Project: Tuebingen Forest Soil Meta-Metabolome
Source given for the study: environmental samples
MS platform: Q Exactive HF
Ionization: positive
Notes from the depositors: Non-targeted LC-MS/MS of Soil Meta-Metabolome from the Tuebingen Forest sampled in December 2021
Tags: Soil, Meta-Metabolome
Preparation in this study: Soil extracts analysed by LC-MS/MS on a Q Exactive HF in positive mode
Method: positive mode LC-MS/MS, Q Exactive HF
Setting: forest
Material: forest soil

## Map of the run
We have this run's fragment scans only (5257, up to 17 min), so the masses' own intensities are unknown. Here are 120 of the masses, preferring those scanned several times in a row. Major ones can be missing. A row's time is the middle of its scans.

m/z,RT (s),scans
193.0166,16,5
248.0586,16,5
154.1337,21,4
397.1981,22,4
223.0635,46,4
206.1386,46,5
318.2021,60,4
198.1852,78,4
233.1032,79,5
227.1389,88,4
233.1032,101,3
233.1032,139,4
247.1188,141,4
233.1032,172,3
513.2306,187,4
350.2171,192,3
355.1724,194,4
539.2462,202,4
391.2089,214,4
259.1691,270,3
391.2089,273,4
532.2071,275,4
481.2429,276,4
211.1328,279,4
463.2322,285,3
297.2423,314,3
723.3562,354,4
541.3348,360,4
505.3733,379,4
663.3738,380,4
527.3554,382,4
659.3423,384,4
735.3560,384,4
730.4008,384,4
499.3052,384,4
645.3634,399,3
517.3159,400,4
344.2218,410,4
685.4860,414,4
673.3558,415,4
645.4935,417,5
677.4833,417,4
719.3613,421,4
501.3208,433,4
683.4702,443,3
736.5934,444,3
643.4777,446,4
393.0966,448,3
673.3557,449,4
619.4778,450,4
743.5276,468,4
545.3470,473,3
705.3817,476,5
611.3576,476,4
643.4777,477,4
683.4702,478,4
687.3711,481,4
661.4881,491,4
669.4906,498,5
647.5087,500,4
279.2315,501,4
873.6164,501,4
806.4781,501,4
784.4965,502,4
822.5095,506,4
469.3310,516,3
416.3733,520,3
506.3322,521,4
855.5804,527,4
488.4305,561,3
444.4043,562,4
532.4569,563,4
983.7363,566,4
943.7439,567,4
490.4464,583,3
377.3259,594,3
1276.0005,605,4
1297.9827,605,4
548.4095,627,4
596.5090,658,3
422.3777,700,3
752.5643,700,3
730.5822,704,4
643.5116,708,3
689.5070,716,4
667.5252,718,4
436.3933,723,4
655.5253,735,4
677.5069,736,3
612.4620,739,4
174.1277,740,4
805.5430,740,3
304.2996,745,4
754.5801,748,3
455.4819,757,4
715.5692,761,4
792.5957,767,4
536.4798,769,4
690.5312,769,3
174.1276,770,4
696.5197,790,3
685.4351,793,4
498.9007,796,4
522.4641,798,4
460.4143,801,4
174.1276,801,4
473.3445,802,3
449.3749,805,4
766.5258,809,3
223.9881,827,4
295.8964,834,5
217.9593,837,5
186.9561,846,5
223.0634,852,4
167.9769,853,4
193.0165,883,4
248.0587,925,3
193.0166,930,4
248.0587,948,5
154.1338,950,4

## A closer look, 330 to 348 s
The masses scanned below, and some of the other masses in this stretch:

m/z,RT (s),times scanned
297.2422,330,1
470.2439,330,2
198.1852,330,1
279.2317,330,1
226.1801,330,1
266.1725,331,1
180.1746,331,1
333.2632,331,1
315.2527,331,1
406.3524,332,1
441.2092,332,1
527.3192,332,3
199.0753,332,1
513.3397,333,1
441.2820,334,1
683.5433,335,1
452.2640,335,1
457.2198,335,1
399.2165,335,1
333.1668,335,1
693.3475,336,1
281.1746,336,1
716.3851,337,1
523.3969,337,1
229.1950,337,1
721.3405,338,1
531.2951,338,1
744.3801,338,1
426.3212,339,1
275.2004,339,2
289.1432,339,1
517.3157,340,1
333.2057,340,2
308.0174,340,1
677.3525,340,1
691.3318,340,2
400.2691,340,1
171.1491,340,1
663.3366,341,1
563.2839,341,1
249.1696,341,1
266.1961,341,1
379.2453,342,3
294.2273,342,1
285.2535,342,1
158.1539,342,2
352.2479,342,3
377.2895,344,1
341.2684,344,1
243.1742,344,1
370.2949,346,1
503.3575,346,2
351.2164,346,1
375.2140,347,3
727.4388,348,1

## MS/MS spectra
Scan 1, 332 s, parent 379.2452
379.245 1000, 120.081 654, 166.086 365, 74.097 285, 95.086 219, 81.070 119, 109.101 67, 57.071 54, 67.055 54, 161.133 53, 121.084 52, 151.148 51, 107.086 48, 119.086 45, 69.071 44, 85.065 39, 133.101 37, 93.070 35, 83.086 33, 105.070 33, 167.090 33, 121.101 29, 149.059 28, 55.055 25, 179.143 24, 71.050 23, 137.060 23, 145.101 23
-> By mass alone: 161.133 C12H17+, 151.148 C11H19+, 120.081 C8H10N+, 119.086 C9H11+, 109.101 C8H13+, 107.086 C8H11+, 105.070 C8H9+, 95.086 C7H11+, 93.070 C7H9+, 85.065 C5H9O+, 83.086 C6H11+, 81.070 C6H9+, 74.097 C4H12N+.

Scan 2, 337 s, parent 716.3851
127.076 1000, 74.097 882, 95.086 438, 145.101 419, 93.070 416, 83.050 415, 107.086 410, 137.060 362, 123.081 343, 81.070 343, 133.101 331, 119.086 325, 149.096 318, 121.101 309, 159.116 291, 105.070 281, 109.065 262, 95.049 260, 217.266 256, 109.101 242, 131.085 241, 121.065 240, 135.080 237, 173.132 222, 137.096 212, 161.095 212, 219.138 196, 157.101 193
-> Ion formula probably C35H58NO14+.
Fragment ions: 219.138 C14H19O2+; 173.132 C13H17+; 161.095 C11H13O+; 157.101 C12H13+; 149.096 C10H13O+; 137.096 C9H13O+; 137.060 C8H9O2+; 135.080 C9H11O+; 127.076 C7H11O2+; 123.081 C8H11O+; 121.065 C8H9O+; 119.086 C9H11+; 109.101 C8H13+; 109.065 C7H9O+; 107.086 C8H11+; 105.070 C8H9+; 95.086 C7H11+; 95.049 C6H7O+; 93.070 C7H9+; 83.050 C5H7O+; 81.070 C6H9+

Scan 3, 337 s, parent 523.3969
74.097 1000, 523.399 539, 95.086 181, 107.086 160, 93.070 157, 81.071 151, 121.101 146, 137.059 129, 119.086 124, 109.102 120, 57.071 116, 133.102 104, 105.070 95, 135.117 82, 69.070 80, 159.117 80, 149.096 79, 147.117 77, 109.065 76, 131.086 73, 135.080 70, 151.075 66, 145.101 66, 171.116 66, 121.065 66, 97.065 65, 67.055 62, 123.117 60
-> By mass alone: 149.096 C10H13O+, 135.080 C9H11O+, 121.065 C8H9O+, 119.086 C9H11+, 109.102 C8H13+, 109.065 C7H9O+, 107.086 C8H11+, 105.070 C8H9+, 97.065 C6H9O+, 95.086 C7H11+, 93.070 C7H9+.

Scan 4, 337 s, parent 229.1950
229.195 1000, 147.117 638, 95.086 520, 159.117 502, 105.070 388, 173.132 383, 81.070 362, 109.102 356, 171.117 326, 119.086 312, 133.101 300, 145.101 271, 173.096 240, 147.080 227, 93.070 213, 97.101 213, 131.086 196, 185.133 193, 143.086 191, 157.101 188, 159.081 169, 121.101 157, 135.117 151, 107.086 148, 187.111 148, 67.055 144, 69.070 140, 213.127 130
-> Ion formula probably C17H25+.
Fragment ions: 229.195 C17H25+ (precursor); 185.133 C14H17+ loss of C3H8; 173.132 C13H17+ loss of C4H8; 171.117 C13H15+ loss of C4H10; 157.101 C12H13+ loss of C5H12; 143.086 C11H11+ loss of C6H14; 119.086 C9H11+; 109.102 C8H13+; 107.086 C8H11+; 105.070 C8H9+; 97.101 C7H13+; 95.086 C7H11+; 93.070 C7H9+; 81.070 C6H9+; 69.070 C5H9+; 67.055 C5H7+

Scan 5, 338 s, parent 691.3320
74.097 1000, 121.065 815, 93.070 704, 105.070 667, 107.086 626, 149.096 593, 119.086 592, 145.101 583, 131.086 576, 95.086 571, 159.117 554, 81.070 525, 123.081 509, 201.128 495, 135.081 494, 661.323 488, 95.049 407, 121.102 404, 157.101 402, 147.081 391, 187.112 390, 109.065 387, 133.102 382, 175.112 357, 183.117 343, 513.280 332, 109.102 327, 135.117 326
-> Precursor loses CH2O to 661.323. By mass alone: 157.101 C12H13+, 149.096 C10H13O+, 135.081 C9H11O+, 123.081 C8H11O+, 121.065 C8H9O+, 119.086 C9H11+, 109.102 C8H13+, 109.065 C7H9O+, 107.086 C8H11+, 105.070 C8H9+, 95.086 C7H11+, 95.049 C6H7O+, 93.070 C7H9+, 81.070 C6H9+.

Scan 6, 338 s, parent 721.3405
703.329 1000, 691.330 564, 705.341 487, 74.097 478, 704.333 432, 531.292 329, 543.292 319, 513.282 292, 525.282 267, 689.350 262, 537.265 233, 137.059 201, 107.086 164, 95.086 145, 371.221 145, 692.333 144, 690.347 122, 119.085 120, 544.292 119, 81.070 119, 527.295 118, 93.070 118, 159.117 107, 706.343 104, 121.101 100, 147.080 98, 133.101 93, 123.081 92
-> Ion formula probably C35H54NaO14+.
Fragment ions: 703.329 C35H52NaO13+ loss of H2O; 691.330 C34H52NaO13+ loss of CH2O; 543.292 C29H44NaO8+; 531.292 C28H44NaO8+; 525.282 C29H42NaO7+; 513.282 C28H42NaO7+; 371.221 C21H32NaO4+; 147.080 C10H11O+; 137.059 C8H9O2+; 123.081 C8H11O+; 119.085 C9H11+; 107.086 C8H11+; 95.086 C7H11+; 93.070 C7H9+; 81.070 C6H9+

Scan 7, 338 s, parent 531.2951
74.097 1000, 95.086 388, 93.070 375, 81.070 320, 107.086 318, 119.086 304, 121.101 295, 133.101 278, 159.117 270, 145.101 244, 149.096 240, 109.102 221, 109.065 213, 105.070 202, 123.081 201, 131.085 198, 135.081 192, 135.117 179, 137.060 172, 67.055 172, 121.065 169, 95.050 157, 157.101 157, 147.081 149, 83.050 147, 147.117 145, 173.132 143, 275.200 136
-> By mass alone: 173.132 C13H17+, 149.096 C10H13O+, 135.081 C9H11O+, 123.081 C8H11O+, 121.065 C8H9O+, 119.086 C9H11+, 109.102 C8H13+, 109.065 C7H9O+, 107.086 C8H11+, 105.070 C8H9+, 95.086 C7H11+, 95.050 C6H7O+, 93.070 C7H9+, 83.050 C5H7O+, 81.070 C6H9+.

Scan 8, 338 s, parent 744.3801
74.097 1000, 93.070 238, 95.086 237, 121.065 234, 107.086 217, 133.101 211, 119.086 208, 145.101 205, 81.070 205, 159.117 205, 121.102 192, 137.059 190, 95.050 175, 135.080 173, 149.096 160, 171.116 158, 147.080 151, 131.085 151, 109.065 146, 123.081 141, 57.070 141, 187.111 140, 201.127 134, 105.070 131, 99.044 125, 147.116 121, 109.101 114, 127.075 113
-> By mass alone: 149.096 C10H13O+, 147.080 C10H11O+, 127.075 C7H11O2+, 123.081 C8H11O+, 121.065 C8H9O+, 119.086 C9H11+, 109.101 C8H13+, 109.065 C7H9O+, 107.086 C8H11+, 105.070 C8H9+, 99.044 C5H7O2+, 95.086 C7H11+, 95.050 C6H7O+, 93.070 C7H9+.

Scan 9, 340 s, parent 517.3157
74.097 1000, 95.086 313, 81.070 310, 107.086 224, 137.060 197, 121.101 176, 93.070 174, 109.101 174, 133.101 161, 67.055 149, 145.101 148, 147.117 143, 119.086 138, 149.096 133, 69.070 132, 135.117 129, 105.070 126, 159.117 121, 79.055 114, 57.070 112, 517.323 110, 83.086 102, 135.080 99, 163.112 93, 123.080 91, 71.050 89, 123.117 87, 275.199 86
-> Ion formula probably C30H45O7+.
Fragment ions: 517.323 C30H45O7+ (precursor); 163.112 C11H15O+; 149.096 C10H13O+; 137.060 C8H9O2+; 135.080 C9H11O+; 123.080 C8H11O+; 119.086 C9H11+; 109.101 C8H13+; 107.086 C8H11+; 105.070 C8H9+; 95.086 C7H11+; 93.070 C7H9+; 83.086 C6H11+; 81.070 C6H9+; 79.055 C6H7+; 71.050 C4H7O+; 69.070 C5H9+; 67.055 C5H7+; 57.070 C4H9+

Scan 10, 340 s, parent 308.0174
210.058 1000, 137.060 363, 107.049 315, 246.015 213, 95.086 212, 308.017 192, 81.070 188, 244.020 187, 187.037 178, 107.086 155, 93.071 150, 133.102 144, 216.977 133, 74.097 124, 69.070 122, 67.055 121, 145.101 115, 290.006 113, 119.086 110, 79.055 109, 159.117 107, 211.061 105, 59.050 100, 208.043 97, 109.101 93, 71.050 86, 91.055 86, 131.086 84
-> Precursor loses H2O to 290.006. By mass alone: 107.086 C8H11+, 107.049 C7H7O+, 95.086 C7H11+, 91.055 C7H7+, 81.070 C6H9+, 79.055 C6H7+, 74.097 C4H12N+, 67.055 C5H7+.

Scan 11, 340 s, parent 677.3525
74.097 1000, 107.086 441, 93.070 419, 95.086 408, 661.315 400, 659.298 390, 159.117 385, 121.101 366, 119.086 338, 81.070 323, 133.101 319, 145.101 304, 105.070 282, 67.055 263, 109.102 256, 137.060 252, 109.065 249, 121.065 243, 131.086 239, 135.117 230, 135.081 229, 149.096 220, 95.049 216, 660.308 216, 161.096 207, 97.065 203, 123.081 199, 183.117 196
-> By mass alone: 135.081 C9H11O+, 123.081 C8H11O+, 121.065 C8H9O+, 119.086 C9H11+, 109.102 C8H13+, 109.065 C7H9O+, 107.086 C8H11+, 105.070 C8H9+, 97.065 C6H9O+, 95.086 C7H11+, 95.049 C6H7O+, 93.070 C7H9+, 81.070 C6H9+, 67.055 C5H7+.

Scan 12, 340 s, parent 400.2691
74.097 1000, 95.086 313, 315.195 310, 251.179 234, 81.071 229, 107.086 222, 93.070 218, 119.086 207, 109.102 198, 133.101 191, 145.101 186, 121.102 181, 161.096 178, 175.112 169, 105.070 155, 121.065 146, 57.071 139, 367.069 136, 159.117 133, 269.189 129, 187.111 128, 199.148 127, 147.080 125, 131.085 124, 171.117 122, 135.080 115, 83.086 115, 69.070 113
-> The ion is C21H38NO6+.
Fragment ions: 269.189 C19H25O+; 251.179 C19H23+; 199.148 C15H19+; 187.111 C13H15O+; 175.112 C12H15O+; 171.117 C13H15+; 161.096 C11H13O+; 147.080 C10H11O+; 135.080 C9H11O+; 121.065 C8H9O+; 119.086 C9H11+; 109.102 C8H13+; 107.086 C8H11+; 105.070 C8H9+; 95.086 C7H11+; 93.070 C7H9+; 83.086 C6H11+; 81.071 C6H9+; 69.070 C5H9+; 57.071 C4H9+

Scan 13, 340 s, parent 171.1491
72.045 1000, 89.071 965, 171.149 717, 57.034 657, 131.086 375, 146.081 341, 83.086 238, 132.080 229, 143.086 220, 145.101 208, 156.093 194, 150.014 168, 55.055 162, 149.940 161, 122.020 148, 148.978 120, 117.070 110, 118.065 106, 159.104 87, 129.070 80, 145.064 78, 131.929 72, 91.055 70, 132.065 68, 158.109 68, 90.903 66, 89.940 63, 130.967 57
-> Ion C9H19N2O+, likely [M+H]+ of C9H18N2O; structure open.
Fragment ions: 171.149 C9H19N2O+ (precursor); 91.055 C7H7+; 89.071 C3H9N2O+ loss of C6H10; 83.086 C6H11+ loss of C3H8N2O; 72.045 C3H6NO+ loss of C6H13N; 57.034 C3H5O+; 55.055 C4H7+

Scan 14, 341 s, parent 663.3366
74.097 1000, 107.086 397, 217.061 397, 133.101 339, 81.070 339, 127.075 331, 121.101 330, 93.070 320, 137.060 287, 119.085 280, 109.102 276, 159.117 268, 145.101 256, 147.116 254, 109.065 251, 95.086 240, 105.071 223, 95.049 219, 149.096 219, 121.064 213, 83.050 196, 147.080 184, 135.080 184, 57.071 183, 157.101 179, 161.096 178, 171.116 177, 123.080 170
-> By mass alone: 161.096 C11H13O+, 149.096 C10H13O+, 137.060 C8H9O2+, 127.075 C7H11O2+, 123.080 C8H11O+, 121.064 C8H9O+, 119.085 C9H11+, 109.065 C7H9O+, 107.086 C8H11+, 95.049 C6H7O+, 93.070 C7H9+, 83.050 C5H7O+, 81.070 C6H9+.

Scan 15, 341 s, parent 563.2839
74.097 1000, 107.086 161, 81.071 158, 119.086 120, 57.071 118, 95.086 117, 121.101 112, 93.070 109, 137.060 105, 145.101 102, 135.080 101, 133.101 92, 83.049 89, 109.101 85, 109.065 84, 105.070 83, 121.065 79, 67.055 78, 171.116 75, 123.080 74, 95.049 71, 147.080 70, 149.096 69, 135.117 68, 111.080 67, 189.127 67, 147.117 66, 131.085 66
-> By mass alone: 149.096 C10H13O+, 147.080 C10H11O+, 137.060 C8H9O2+, 135.080 C9H11O+, 123.080 C8H11O+, 121.065 C8H9O+, 119.086 C9H11+, 111.080 C7H11O+, 109.101 C8H13+, 109.065 C7H9O+, 107.086 C8H11+, 105.070 C8H9+, 95.086 C7H11+, 95.049 C6H7O+, 93.070 C7H9+, 83.049 C5H7O+.

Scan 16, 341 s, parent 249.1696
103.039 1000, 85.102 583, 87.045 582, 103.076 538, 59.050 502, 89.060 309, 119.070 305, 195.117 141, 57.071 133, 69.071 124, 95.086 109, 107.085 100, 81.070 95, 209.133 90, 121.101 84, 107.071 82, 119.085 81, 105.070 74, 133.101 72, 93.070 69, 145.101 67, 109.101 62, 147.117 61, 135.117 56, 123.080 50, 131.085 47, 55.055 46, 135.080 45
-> Ion C12H25O5+, likely [M+H]+ of C12H24O5; structure open.
Fragment ions: 135.080 C9H11O+; 123.080 C8H11O+; 119.085 C9H11+; 119.070 C5H11O3+; 109.101 C8H13+; 107.085 C8H11+; 107.071 C4H11O3+; 105.070 C8H9+; 103.076 C5H11O2+; 103.039 C4H7O3+; 95.086 C7H11+; 93.070 C7H9+; 89.060 C4H9O2+; 87.045 C4H7O2+; 85.102 C6H13+; 81.070 C6H9+; 69.071 C5H9+; 59.050 C3H7O+; 57.071 C4H9+; 55.055 C4H7+

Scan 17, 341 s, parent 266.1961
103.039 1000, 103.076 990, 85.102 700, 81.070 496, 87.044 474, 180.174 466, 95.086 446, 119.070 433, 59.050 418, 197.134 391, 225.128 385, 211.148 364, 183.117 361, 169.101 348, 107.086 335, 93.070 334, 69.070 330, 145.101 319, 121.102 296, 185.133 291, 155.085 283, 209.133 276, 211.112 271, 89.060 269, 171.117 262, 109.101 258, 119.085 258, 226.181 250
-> Appears at about the same time as scan 16, and together they fit one molecule, C12H24O5, as [M+H]+ there and [M+NH4]+ here. The ion is then C12H28NO5+.
Fragment ions: 119.085 C9H11+; 119.070 C5H11O3+; 109.101 C8H13+; 107.086 C8H11+; 103.076 C5H11O2+; 103.039 C4H7O3+; 95.086 C7H11+; 93.070 C7H9+; 89.060 C4H9O2+; 87.044 C4H7O2+; 85.102 C6H13+; 81.070 C6H9+; 69.070 C5H9+; 59.050 C3H7O+

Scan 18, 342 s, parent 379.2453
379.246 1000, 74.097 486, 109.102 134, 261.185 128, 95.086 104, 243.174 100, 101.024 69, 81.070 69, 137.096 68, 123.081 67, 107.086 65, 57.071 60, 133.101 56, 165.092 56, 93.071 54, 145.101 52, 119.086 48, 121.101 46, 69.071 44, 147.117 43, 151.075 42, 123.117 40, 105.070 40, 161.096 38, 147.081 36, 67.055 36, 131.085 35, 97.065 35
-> By mass alone: 165.092 C10H13O2+, 137.096 C9H13O+, 123.081 C8H11O+, 119.086 C9H11+, 109.102 C8H13+, 107.086 C8H11+, 105.070 C8H9+, 101.024 C4H5O3+, 97.065 C6H9O+, 95.086 C7H11+.

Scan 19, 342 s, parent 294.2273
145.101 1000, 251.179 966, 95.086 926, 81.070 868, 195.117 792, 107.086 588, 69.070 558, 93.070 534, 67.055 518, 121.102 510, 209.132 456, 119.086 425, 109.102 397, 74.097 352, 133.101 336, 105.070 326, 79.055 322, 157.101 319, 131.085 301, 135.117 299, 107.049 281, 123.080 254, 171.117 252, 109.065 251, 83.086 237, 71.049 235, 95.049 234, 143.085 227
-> By mass alone: 95.086 C7H11+, 83.086 C6H11+, 81.070 C6H9+, 79.055 C6H7+, 74.097 C4H12N+, 71.049 C4H7O+.

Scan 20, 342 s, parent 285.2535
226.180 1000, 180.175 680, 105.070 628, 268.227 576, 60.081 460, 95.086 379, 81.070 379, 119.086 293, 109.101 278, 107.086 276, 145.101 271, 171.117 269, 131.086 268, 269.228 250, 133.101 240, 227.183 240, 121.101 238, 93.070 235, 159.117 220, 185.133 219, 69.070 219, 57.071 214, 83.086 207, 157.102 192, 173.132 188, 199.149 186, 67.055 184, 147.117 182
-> Ion formula probably C16H33N2O2+. This ion alone may not settle the call.
Fragment ions: 268.227 C16H30NO2+ loss of NH3; 226.180 C13H24NO2+ loss of C3H9N; 180.175 C12H22N+; 119.086 C9H11+; 109.101 C8H13+; 107.086 C8H11+; 105.070 C8H9+; 95.086 C7H11+; 93.070 C7H9+; 83.086 C6H11+; 81.070 C6H9+; 69.070 C5H9+; 67.055 C5H7+; 60.081 C3H10N+; 57.071 C4H9+

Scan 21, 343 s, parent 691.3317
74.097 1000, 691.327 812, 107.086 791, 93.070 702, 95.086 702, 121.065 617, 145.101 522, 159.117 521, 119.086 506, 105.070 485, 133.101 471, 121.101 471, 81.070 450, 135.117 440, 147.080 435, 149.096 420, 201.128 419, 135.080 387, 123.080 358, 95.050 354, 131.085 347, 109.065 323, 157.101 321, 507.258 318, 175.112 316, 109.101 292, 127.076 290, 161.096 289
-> By mass alone: 157.101 C12H13+, 149.096 C10H13O+, 147.080 C10H11O+, 135.080 C9H11O+, 127.076 C7H11O2+, 123.080 C8H11O+, 121.065 C8H9O+, 119.086 C9H11+, 109.101 C8H13+, 109.065 C7H9O+, 107.086 C8H11+, 105.070 C8H9+, 95.086 C7H11+, 95.050 C6H7O+, 93.070 C7H9+, 81.070 C6H9+.

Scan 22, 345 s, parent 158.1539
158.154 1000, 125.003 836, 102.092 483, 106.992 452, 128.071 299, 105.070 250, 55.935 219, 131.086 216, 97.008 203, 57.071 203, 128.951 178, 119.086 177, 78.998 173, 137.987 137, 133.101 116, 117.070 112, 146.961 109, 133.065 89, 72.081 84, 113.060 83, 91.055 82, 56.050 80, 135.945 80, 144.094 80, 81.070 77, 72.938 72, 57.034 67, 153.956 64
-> Ion formula probably C9H20NO+. Some main peaks are unassigned, so the spectrum may be mixed.

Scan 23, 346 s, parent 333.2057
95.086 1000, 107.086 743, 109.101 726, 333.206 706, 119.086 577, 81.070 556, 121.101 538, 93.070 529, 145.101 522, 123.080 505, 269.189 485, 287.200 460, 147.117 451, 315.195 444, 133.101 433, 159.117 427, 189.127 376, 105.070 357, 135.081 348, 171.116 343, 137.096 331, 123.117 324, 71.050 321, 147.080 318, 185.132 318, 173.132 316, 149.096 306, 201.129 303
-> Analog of 7-ethenyl-1,4a,7-trimethyl-6-oxo-2,3,4,8,8a,9,10,10a-octahydrophenanthrene-1-carboxylic acid (C=CC1(C)CC2CCC3C(C)(C(=O)O)CCCC3(C)C2=CC1=O); mass difference +15.9949, +O. 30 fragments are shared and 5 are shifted. That gives C20H28O4 ([M+H]+). The scaffold is a hypothesis.
Fragment ions: 333.206 C20H29O4+ (precursor); 287.200 C19H27O2+ loss of CH2O2; 189.127 C13H17O+; 173.132 C13H17+; 171.116 C13H15+; 149.096 C10H13O+; 147.080 C10H11O+; 137.096 C9H13O+; 135.081 C9H11O+; 123.080 C8H11O+; 119.086 C9H11+; 109.101 C8H13+; 107.086 C8H11+; 105.070 C8H9+; 95.086 C7H11+; 93.070 C7H9+; 81.070 C6H9+

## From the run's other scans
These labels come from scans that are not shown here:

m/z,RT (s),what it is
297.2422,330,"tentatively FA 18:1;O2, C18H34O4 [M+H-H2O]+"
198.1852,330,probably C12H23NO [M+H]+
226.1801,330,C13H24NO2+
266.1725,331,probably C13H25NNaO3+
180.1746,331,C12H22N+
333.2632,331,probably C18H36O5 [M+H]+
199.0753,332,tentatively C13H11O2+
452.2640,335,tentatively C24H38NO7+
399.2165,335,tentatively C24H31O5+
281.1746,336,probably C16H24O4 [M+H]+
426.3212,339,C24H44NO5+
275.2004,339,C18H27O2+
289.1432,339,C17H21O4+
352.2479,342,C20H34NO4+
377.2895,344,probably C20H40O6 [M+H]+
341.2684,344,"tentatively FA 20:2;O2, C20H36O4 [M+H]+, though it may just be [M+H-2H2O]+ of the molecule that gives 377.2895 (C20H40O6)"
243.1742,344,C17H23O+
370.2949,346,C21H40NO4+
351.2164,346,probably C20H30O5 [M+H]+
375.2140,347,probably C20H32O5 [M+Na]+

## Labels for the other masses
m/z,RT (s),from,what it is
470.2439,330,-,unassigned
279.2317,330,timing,probably [M+H-2H2O]+ of the molecule that gives 297.2422 (tentatively FA 18:1;O2)
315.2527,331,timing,probably [M+H]+ of the molecule that gives 297.2422 (tentatively FA 18:1;O2)
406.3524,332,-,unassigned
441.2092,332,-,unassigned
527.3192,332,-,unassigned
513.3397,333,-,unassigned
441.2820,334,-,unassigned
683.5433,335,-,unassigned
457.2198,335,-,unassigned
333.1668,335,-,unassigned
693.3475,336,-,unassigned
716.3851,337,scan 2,tentatively C35H58NO14+
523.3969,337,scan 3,unassigned
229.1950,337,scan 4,tentatively C17H25+
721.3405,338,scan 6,tentatively C35H54NaO14+
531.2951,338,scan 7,unassigned
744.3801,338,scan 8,unassigned
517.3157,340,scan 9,tentatively C30H45O7+
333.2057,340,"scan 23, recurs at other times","probably C20H28O4 [M+H]+ (perhaps background, or a peak's tail)"
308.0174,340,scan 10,unassigned
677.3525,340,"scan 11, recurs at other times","unassigned (perhaps background, or a peak's tail)"
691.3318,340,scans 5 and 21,unassigned
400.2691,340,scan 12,C21H38NO6+
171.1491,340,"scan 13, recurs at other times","probably C9H18N2O [M+H]+ (perhaps background, or a peak's tail)"
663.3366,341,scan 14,unassigned
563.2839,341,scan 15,unassigned
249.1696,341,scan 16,probably C12H24O5 [M+H]+
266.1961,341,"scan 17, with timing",probably [M+NH4]+ of the molecule that gives 249.1696 (C12H24O5)
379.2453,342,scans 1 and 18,unassigned
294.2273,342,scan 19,unassigned
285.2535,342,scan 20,tentatively C16H33N2O2+
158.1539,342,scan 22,tentatively C9H20NO+ (the spectrum may be mixed)
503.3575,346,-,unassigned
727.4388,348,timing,probably [2M+Na]+ of the molecule that gives 375.2140 (C20H32O5)

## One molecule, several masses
- At 330 s, 3 masses probably come from one molecule, tentatively FA 18:1;O2 (C18H34O4): 297.2422 [M+H-H2O]+, 315.2527 [M+H]+ and 279.2317 [M+H-2H2O]+.
- At 341 s, 2 masses probably come from one molecule, C12H24O5: 249.1696 [M+H]+ and 266.1961 [M+NH4]+.
- At 347 s, 2 masses probably come from one molecule, C20H32O5: 375.2140 [M+Na]+ and 727.4388 [2M+Na]+.